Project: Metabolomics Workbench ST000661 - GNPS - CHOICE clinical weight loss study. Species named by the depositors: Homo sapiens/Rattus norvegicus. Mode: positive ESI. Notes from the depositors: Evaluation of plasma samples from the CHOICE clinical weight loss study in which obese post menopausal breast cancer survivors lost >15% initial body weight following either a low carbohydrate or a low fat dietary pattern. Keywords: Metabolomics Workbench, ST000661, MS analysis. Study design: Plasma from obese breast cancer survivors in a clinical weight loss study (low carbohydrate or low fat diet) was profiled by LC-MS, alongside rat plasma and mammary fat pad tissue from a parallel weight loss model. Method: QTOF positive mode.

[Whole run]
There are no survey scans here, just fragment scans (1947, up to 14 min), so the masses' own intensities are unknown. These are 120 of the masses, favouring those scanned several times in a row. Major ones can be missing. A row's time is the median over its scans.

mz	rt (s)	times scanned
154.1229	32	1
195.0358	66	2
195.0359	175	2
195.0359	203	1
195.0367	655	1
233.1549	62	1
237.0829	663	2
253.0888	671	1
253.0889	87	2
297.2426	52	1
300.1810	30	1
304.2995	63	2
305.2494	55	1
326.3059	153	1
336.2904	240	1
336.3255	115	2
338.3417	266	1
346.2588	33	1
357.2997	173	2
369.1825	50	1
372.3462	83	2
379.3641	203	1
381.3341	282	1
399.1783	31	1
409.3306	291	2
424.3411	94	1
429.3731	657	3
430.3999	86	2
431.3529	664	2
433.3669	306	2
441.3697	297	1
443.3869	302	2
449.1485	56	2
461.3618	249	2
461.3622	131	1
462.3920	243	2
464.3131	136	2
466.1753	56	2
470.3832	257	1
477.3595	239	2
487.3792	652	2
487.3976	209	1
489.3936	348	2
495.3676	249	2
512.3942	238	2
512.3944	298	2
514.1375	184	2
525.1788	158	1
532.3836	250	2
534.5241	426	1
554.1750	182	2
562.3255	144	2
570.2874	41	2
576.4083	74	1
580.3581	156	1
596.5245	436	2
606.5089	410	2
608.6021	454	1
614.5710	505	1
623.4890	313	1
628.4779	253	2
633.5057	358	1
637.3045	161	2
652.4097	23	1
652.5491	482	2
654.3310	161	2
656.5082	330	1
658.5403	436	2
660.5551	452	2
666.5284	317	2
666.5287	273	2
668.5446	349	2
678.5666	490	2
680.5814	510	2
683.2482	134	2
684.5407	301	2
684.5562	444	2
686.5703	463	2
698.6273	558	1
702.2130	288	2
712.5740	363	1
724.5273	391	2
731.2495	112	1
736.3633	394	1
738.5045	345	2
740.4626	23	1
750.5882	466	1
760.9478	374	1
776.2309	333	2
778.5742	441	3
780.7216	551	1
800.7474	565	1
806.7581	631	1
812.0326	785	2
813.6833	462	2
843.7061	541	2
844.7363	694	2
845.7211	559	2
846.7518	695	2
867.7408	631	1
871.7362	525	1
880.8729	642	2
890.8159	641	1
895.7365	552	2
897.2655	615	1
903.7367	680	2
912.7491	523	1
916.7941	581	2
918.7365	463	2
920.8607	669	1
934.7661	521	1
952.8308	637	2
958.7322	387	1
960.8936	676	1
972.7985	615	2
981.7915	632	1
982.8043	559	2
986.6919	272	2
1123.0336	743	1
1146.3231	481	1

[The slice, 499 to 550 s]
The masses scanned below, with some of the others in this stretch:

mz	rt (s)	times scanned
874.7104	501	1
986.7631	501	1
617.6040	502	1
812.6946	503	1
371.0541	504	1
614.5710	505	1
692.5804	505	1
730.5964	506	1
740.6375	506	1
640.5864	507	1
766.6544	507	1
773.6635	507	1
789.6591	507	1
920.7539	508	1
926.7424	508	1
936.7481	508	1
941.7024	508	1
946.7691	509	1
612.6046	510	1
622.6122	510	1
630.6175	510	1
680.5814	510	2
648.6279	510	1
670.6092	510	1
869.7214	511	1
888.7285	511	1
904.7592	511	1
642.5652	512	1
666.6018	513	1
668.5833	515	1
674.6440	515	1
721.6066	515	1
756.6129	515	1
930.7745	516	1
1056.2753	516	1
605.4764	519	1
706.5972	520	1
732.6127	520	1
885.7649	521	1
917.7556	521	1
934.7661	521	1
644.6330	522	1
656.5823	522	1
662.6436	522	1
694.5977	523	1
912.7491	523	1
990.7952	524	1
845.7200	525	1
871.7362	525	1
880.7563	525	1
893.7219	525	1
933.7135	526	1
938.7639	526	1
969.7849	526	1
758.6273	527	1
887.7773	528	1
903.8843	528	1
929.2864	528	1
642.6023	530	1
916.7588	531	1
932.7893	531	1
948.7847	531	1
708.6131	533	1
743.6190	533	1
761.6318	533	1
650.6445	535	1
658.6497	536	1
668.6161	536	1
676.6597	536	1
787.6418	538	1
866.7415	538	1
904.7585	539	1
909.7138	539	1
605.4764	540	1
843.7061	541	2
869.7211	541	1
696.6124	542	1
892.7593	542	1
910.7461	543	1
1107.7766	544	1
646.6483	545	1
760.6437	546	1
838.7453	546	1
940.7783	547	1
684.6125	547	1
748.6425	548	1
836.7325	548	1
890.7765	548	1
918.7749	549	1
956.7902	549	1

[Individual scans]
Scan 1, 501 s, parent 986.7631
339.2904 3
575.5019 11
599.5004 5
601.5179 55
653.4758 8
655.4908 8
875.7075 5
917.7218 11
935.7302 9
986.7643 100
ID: Best ion formula, uncertain: C59H104NO10+.
Peak formulas, by exact mass:
  986.7643 C59H104NO10+ (precursor)
  653.4758 C41H65O6+
  601.5179 C39H69O4+
  575.5019 C37H67O4+
  339.2904 C21H39O3+

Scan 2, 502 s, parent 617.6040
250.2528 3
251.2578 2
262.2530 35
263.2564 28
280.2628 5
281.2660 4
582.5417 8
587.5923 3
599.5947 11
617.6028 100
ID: Best ion formula, uncertain: C41H78NO2+. What was isolated is the M+1 isotope of that ion.

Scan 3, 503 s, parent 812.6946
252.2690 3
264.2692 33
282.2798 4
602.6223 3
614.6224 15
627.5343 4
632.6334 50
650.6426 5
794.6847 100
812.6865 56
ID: The fragments point to hexosylceramide: HexCer 18:1;O2/24:0, C48H93NO8, [M+H]+.
Peak formulas, by exact mass:
  794.6847 C48H92NO7+ (H2O lost)
  632.6334 C42H82NO2+
  614.6224 C42H80NO+
  264.2692 C18H34N+

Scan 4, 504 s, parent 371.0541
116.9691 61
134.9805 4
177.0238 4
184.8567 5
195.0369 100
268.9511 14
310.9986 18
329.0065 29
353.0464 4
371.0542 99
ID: Likely metal adduct ion.

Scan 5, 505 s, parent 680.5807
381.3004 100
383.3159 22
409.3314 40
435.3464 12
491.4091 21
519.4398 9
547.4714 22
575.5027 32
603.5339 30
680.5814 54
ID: Level 3: TG 38:2 | C41H74O6 | [M+NH4]+. Sum composition; the individual chains are not resolved.
Peak formulas, by exact mass:
  680.5814 C41H78NO6+ (precursor)
  603.5339 C39H71O4+ (C2H7NO2 lost)
  575.5027 C37H67O4+
  547.4714 C35H63O4+
  519.4398 C33H59O4+
  491.4091 C31H55O4+
  435.3464 C27H47O4+
  409.3314 C25H45O4+
  383.3159 C23H43O4+
  381.3004 C23H41O4+

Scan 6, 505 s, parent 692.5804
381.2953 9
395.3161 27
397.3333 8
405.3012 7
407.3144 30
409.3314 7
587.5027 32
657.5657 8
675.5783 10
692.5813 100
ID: Ion formula C42H78NO6+; adduct and structure open.
Peak formulas, by exact mass:
  692.5813 C42H78NO6+ (precursor)
  675.5783 C42H77NO5+•
  587.5027 C38H67O4+
  409.3314 C25H45O4+
  405.3012 C25H41O4+
  397.3333 C24H45O4+
  395.3161 C24H43O4+

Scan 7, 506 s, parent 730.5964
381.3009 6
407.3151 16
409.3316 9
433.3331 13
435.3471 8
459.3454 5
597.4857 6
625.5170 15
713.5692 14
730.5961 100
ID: Level 3: TG 42:5 | C45H76O6 | [M+NH4]+. Sum composition; the individual chains are not resolved.
Peak formulas, by exact mass:
  730.5961 C45H80NO6+ (precursor)
  435.3471 C27H47O4+
  433.3331 C27H45O4+
  409.3316 C25H45O4+
  407.3151 C25H43O4+
  381.3009 C23H41O4+

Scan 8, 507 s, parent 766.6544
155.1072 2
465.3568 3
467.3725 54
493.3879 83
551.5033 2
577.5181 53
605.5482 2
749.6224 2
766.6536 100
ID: Best ion formula, uncertain: C46H88NO7+.
Peak formulas, by exact mass:
  766.6536 C46H88NO7+ (precursor)
  577.5181 C37H69O4+
  493.3879 C30H53O5+
  467.3725 C28H51O5+

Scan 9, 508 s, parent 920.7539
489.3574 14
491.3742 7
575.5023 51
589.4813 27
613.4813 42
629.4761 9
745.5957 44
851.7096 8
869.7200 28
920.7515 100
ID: Best ion formula, uncertain: C55H102NO9+.
Peak formulas, by exact mass:
  920.7515 C55H102NO9+ (precursor)
  745.5957 C46H81O7+
  589.4813 C37H65O5+
  575.5023 C37H67O4+
  491.3742 C30H51O5+
  489.3574 C30H49O5+

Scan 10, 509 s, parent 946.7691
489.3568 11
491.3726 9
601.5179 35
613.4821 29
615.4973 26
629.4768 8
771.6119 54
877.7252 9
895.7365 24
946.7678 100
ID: Best ion formula, uncertain: C57H104NO9+.
Peak formulas, by exact mass:
  946.7678 C57H104NO9+ (precursor)
  771.6119 C48H83O7+
  629.4768 C39H65O6+
  615.4973 C39H67O5+
  613.4821 C39H65O5+
  601.5179 C39H69O4+
  491.3726 C30H51O5+
  489.3568 C30H49O5+

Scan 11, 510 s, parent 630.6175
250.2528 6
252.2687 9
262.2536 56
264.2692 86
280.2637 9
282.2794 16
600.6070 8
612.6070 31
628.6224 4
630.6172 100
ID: Best ion formula, uncertain: C42H80NO2+. This spectrum alone may not be enough to confirm it.
Peak formulas, by exact mass:
  630.6172 C42H80NO2+ (precursor)
  612.6070 C42H78NO+ (H2O lost)
  600.6070 C41H78NO+ (CH2O lost)
  282.2794 C18H36NO+
  280.2637 C18H34NO+
  264.2692 C18H34N+
  262.2536 C18H32N+
  252.2687 C17H34N+
  250.2528 C17H32N+

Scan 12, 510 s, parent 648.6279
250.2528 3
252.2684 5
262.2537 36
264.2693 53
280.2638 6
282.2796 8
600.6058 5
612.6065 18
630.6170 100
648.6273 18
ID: Fragments are those of a ceramide. Mass fits Cer 42:2;O2, C42H81NO3, as [M+H]+.
Peak formulas, by exact mass:
  648.6273 C42H82NO3+ (precursor)
  630.6170 C42H80NO2+ (H2O lost)
  612.6065 C42H78NO+ (2 H2O lost)
  282.2796 C18H36NO+
  280.2638 C18H34NO+
  264.2693 C18H34N+
  262.2537 C18H32N+
  252.2684 C17H34N+

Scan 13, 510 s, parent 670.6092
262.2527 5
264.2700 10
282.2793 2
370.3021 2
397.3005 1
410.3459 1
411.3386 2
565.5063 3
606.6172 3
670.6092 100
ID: Appears at about the same time as scan 12, and the two masses fit one molecule, C42H81NO3, as [M+H]+ there and [M+Na]+ here. [M+Na]+ of Cer 42:2;O2, C42H81NO3. Another ion of the same compound would help confirm this.
Peak formulas, by exact mass:
  670.6092 C42H81NNaO3+ (precursor)
  606.6172 C40H80NO2+ (C2HNaO lost)
  282.2793 C18H36NO+
  264.2700 C18H34N+

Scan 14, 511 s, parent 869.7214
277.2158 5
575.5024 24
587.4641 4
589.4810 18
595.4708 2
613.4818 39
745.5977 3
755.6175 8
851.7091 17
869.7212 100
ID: Best ion formula, uncertain: C55H97O7+.
Peak formulas, by exact mass:
  869.7212 C55H97O7+ (precursor)
  755.6175 C48H83O6+
  745.5977 C46H81O7+
  613.4818 C39H65O5+
  595.4708 C39H63O4+
  589.4810 C37H65O5+
  575.5024 C37H67O4+
  277.2158 C18H29O2+

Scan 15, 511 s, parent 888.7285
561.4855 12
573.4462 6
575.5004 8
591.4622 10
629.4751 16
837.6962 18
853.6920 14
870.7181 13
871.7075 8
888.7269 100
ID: Best ion formula, uncertain: C52H99NNaO8+. Another ion of the same compound would help confirm this.
Peak formulas, by exact mass:
  888.7269 C52H99NNaO8+ (precursor)
  870.7181 C52H97NNaO7+ (H2O lost)
  629.4751 C37H66NaO6+
  575.5004 C35H68NaO4+
  561.4855 C34H66NaO4+

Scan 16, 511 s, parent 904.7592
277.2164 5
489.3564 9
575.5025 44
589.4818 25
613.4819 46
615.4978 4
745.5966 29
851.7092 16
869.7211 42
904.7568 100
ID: Ion formula C55H102NO8+; adduct and structure open.
Peak formulas, by exact mass:
  904.7568 C55H102NO8+ (precursor)
  869.7211 C55H97O7+ (H2O + NH3 lost)
  745.5966 C46H81O7+
  615.4978 C39H67O5+
  589.4818 C37H65O5+
  575.5025 C37H67O4+
  489.3564 C30H49O5+
  277.2164 C18H29O2+

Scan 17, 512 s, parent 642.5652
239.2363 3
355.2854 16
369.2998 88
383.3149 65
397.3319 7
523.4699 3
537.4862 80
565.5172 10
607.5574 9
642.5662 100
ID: C38H76NO6+; most likely C38H72O6 as [M+NH4]+. No structure assigned.
Peak formulas, by exact mass:
  642.5662 C38H76NO6+ (precursor)
  537.4862 C34H65O4+
  397.3319 C24H45O4+
  383.3149 C23H43O4+
  369.2998 C22H41O4+
  355.2854 C21H39O4+

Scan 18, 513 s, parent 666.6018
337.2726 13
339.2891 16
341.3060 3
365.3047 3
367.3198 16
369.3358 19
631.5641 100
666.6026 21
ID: Ion formula C41H80NO5+; adduct and structure open.

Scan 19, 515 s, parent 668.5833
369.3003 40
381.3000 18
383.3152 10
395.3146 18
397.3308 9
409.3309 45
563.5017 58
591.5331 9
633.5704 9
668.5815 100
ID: triacylglycerol; TG 37:1; C40H74O6; [M+NH4]+. Sum composition; the individual chains are not resolved.
Peak formulas, by exact mass:
  668.5815 C40H78NO6+ (precursor)
  633.5704 C40H75NO4+•
  591.5331 C38H71O4+ (C2H7NO2 lost)
  409.3309 C25H45O4+
  397.3308 C24H45O4+
  395.3146 C24H43O4+
  383.3152 C23H43O4+
  381.3000 C23H41O4+
  369.3003 C22H41O4+

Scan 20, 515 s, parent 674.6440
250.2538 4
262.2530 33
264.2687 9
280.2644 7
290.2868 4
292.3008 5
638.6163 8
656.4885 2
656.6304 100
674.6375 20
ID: Tentatively the lipid Cer 42:0;O2 (C42H85NO3, [M+Na]+). Another ion of the same compound would help confirm this.
Peak formulas, by exact mass:
  674.6375 C42H85NNaO3+ (precursor)
  656.6304 C42H83NNaO2+ (H2O lost)
  292.3008 C20H38N+
  280.2644 C18H34NO+
  264.2687 C18H34N+
  262.2530 C18H32N+

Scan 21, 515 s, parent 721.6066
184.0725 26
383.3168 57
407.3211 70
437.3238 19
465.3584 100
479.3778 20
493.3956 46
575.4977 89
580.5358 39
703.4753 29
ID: Ion formula C43H81N2O6+; adduct and structure open. Another ion of the same compound would help confirm this.
Peak formulas, by exact mass:
  575.4977 C32H67N2O6+
  465.3584 C28H49O5+
  383.3168 C23H43O4+

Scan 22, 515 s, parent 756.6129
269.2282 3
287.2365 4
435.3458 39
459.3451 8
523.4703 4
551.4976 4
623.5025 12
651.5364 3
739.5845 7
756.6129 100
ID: Lipid: TG 44:6 (C47H78O6, [M+NH4]+).
Peak formulas, by exact mass:
  756.6129 C47H82NO6+ (precursor)
  651.5364 C43H71O4+
  623.5025 C41H67O4+
  435.3458 C27H47O4+
  287.2365 C20H31O+
  269.2282 C20H29+

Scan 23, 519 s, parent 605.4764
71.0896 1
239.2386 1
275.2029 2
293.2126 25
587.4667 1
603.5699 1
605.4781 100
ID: Best ion formula, uncertain: C37H65O6+.
Peak formulas, by exact mass:
  605.4781 C37H65O6+ (precursor)
  293.2126 C18H29O3+
  275.2029 C18H27O2+

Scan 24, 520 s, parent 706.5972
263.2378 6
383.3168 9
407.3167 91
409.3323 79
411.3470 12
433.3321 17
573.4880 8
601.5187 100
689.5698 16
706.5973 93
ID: C43H80NO6+; most likely C43H76O6 as [M+NH4]+. No structure assigned. Likely class: Glycerolipids.
Peak formulas, by exact mass:
  706.5973 C43H80NO6+ (precursor)
  689.5698 C43H77O6+ (NH3 lost)
  601.5187 C39H69O4+
  573.4880 C37H65O4+
  433.3321 C27H45O4+
  411.3470 C25H47O4+
  409.3323 C25H45O4+
  407.3167 C25H43O4+
  383.3168 C23H43O4+
  263.2378 C18H31O+

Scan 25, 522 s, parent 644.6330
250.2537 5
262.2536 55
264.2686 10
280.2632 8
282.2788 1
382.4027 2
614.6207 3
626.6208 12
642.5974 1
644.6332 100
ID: Ion formula C43H82NO2+; adduct and structure open.
Peak formulas, by exact mass:
  644.6332 C43H82NO2+ (precursor)
  280.2632 C18H34NO+
  264.2686 C18H34N+
  262.2536 C18H32N+
  250.2537 C17H32N+

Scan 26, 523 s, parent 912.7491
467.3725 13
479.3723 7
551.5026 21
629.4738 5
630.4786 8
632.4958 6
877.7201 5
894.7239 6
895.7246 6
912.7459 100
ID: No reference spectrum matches. Formula: undetermined. Mass differences fit NH3 to 895.7246, H2O + NH3 to 877.7201.

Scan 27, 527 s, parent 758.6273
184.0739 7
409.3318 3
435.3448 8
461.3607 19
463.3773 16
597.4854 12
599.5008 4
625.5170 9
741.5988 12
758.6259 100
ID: [M+NH4]+ of TG 44:5, C47H80O6 (rule-based lipid annotation).
Peak formulas, by exact mass:
  758.6259 C47H84NO6+ (precursor)
  463.3773 C29H51O4+
  409.3318 C25H45O4+

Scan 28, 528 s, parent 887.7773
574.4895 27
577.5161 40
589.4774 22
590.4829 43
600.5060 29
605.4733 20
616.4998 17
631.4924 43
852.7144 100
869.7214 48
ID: Best ion formula, uncertain: C55H103N2O6+. Another ion of the same compound would help confirm this.

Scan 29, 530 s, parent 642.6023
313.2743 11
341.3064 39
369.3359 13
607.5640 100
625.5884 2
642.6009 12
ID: Lipid: DG 36:0 (C39H76O5, [M+NH4]+).
Peak formulas, by exact mass:
  642.6009 C39H80NO5+ (precursor)
  369.3359 C23H45O3+
  341.3064 C21H41O3+
  313.2743 C19H37O3+

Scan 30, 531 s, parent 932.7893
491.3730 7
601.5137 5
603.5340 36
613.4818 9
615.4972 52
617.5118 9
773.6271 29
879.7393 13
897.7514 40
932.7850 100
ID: Level 4: C57H102O8 | [M+NH4]+.
Peak formulas, by exact mass:
  932.7850 C57H106NO8+ (precursor)
  773.6271 C48H85O7+
  615.4972 C39H67O5+
  603.5340 C39H71O4+
  491.3730 C30H51O5+

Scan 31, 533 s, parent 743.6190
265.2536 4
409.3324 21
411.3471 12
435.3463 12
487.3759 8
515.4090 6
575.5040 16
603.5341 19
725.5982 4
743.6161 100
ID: C47H83O6+; most likely C47H82O6 as [M+H]+. No structure assigned.
Peak formulas, by exact mass:
  743.6161 C47H83O6+ (precursor)
  603.5341 C39H71O4+
  575.5040 C37H67O4+
  515.4090 C33H55O4+
  435.3463 C27H47O4+
  411.3471 C25H47O4+
  409.3324 C25H45O4+
  265.2536 C18H33O+

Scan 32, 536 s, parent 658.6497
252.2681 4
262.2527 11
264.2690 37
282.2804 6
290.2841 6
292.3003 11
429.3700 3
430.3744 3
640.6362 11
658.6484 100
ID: Ion formula C44H84NO2+; adduct and structure open.
Peak formulas, by exact mass:
  658.6484 C44H84NO2+ (precursor)
  292.3003 C20H38N+
  290.2841 C20H36N+
  282.2804 C18H36NO+
  264.2690 C18H34N+
  262.2527 C18H32N+
  252.2681 C17H34N+

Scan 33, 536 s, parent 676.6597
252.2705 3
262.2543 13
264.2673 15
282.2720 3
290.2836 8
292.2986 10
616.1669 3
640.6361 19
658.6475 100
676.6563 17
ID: Ion formula C44H86NO3+; adduct and structure open. A better scan would help confirm this.

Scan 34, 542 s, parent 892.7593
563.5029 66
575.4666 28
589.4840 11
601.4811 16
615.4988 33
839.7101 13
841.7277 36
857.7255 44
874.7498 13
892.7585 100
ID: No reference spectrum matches. Formula: undetermined. Mass differences fit H2O to 874.7498, H2O + NH3 to 857.7255.

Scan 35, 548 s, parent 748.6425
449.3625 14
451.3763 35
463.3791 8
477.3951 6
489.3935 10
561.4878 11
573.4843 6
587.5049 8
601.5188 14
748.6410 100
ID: Level 3: TG 43:3 | C46H82O6 | [M+NH4]+.
Peak formulas, by exact mass:
  748.6410 C46H86NO6+ (precursor)
  601.5188 C39H69O4+
  587.5049 C38H67O4+
  561.4878 C36H65O4+
  489.3935 C31H53O4+
  477.3951 C30H53O4+
  463.3791 C29H51O4+
  449.3625 C28H49O4+

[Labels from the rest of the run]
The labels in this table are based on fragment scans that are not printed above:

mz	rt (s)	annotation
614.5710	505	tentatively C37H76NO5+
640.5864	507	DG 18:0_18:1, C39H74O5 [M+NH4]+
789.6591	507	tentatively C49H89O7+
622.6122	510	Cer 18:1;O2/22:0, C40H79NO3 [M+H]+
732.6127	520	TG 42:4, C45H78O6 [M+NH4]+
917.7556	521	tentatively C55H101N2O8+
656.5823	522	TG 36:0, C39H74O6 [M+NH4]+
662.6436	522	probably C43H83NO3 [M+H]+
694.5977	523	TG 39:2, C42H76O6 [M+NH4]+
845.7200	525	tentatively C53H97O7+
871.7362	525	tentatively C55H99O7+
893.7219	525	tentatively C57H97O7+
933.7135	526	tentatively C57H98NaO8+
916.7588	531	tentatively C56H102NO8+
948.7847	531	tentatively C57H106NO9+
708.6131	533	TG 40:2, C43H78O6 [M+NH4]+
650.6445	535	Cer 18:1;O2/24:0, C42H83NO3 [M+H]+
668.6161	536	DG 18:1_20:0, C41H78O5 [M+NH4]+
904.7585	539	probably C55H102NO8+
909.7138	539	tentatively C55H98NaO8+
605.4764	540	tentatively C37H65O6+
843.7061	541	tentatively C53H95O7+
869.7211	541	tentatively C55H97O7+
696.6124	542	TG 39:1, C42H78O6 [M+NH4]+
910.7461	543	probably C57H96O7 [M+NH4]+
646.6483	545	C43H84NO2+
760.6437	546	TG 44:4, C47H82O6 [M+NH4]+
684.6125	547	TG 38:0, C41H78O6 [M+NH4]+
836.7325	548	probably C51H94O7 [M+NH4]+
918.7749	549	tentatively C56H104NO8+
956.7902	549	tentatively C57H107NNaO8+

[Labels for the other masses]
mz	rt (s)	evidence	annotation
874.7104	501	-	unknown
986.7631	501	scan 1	tentatively C59H104NO10+
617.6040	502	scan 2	perhaps an isotope peak of C41H78NO2+
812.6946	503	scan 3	HexCer 18:1;O2/24:0, C48H93NO8 [M+H]+
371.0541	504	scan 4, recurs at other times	probably a metal adduct ion (perhaps background, or a peak's tail)
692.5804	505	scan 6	C42H78NO6+
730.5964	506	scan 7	TG 42:5, C45H76O6 [M+NH4]+
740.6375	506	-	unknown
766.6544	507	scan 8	tentatively C46H88NO7+
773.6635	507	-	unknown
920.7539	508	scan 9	tentatively C55H102NO9+
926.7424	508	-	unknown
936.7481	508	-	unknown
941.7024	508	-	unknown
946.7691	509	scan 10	tentatively C57H104NO9+
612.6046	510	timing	probably [M+H-2H2O]+ of the molecule that gives 648.6279 (Cer 42:2;O2)
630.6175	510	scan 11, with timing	probably [M+H-H2O]+ of the molecule that gives 648.6279 (Cer 42:2;O2)
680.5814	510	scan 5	TG 38:2, C41H74O6 [M+NH4]+
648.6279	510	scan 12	Cer 42:2;O2, C42H81NO3 [M+H]+
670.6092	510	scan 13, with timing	probably [M+Na]+ of the molecule that gives 648.6279 (Cer 42:2;O2)
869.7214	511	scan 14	tentatively C55H97O7+
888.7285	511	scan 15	tentatively C52H99NNaO8+
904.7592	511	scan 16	C55H102NO8+
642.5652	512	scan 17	probably C38H72O6 [M+NH4]+
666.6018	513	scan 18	probably C41H80NO5+
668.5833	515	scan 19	TG 37:1, C40H74O6 [M+NH4]+
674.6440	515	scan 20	tentatively Cer 42:0;O2, C42H85NO3 [M+Na]+
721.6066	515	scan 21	probably C43H81N2O6+
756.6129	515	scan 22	TG 44:6, C47H78O6 [M+NH4]+
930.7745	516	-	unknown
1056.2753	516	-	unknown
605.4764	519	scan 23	tentatively C37H65O6+
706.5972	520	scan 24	probably C43H76O6 [M+NH4]+
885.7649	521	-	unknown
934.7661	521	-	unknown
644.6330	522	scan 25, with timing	probably [M+H-H2O]+ of the molecule that gives 662.6436 (C43H83NO3)
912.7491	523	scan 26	unknown
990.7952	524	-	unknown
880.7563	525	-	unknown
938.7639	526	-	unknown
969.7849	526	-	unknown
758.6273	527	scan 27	TG 44:5, C47H80O6 [M+NH4]+
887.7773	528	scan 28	tentatively C55H103N2O6+
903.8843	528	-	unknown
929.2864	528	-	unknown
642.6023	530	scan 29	DG 36:0, C39H76O5 [M+NH4]+
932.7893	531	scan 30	probably C57H102O8 [M+NH4]+
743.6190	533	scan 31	probably C47H82O6 [M+H]+
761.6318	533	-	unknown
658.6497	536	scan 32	C44H84NO2+
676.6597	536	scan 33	probably C44H86NO3+
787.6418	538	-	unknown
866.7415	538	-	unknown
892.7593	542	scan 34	unknown
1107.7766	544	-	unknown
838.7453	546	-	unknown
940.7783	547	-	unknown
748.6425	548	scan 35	TG 43:3, C46H82O6 [M+NH4]+
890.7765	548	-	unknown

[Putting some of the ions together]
- At 510 s, 4 masses probably come from one molecule, Cer 42:2;O2 (C42H81NO3): 648.6279 [M+H]+, 670.6092 [M+Na]+, 630.6175 [M+H-H2O]+ and 612.6046 [M+H-2H2O]+.
- At 522 s, 2 masses probably come from one molecule, C43H83NO3: 662.6436 [M+H]+ and 644.6330 [M+H-H2O]+.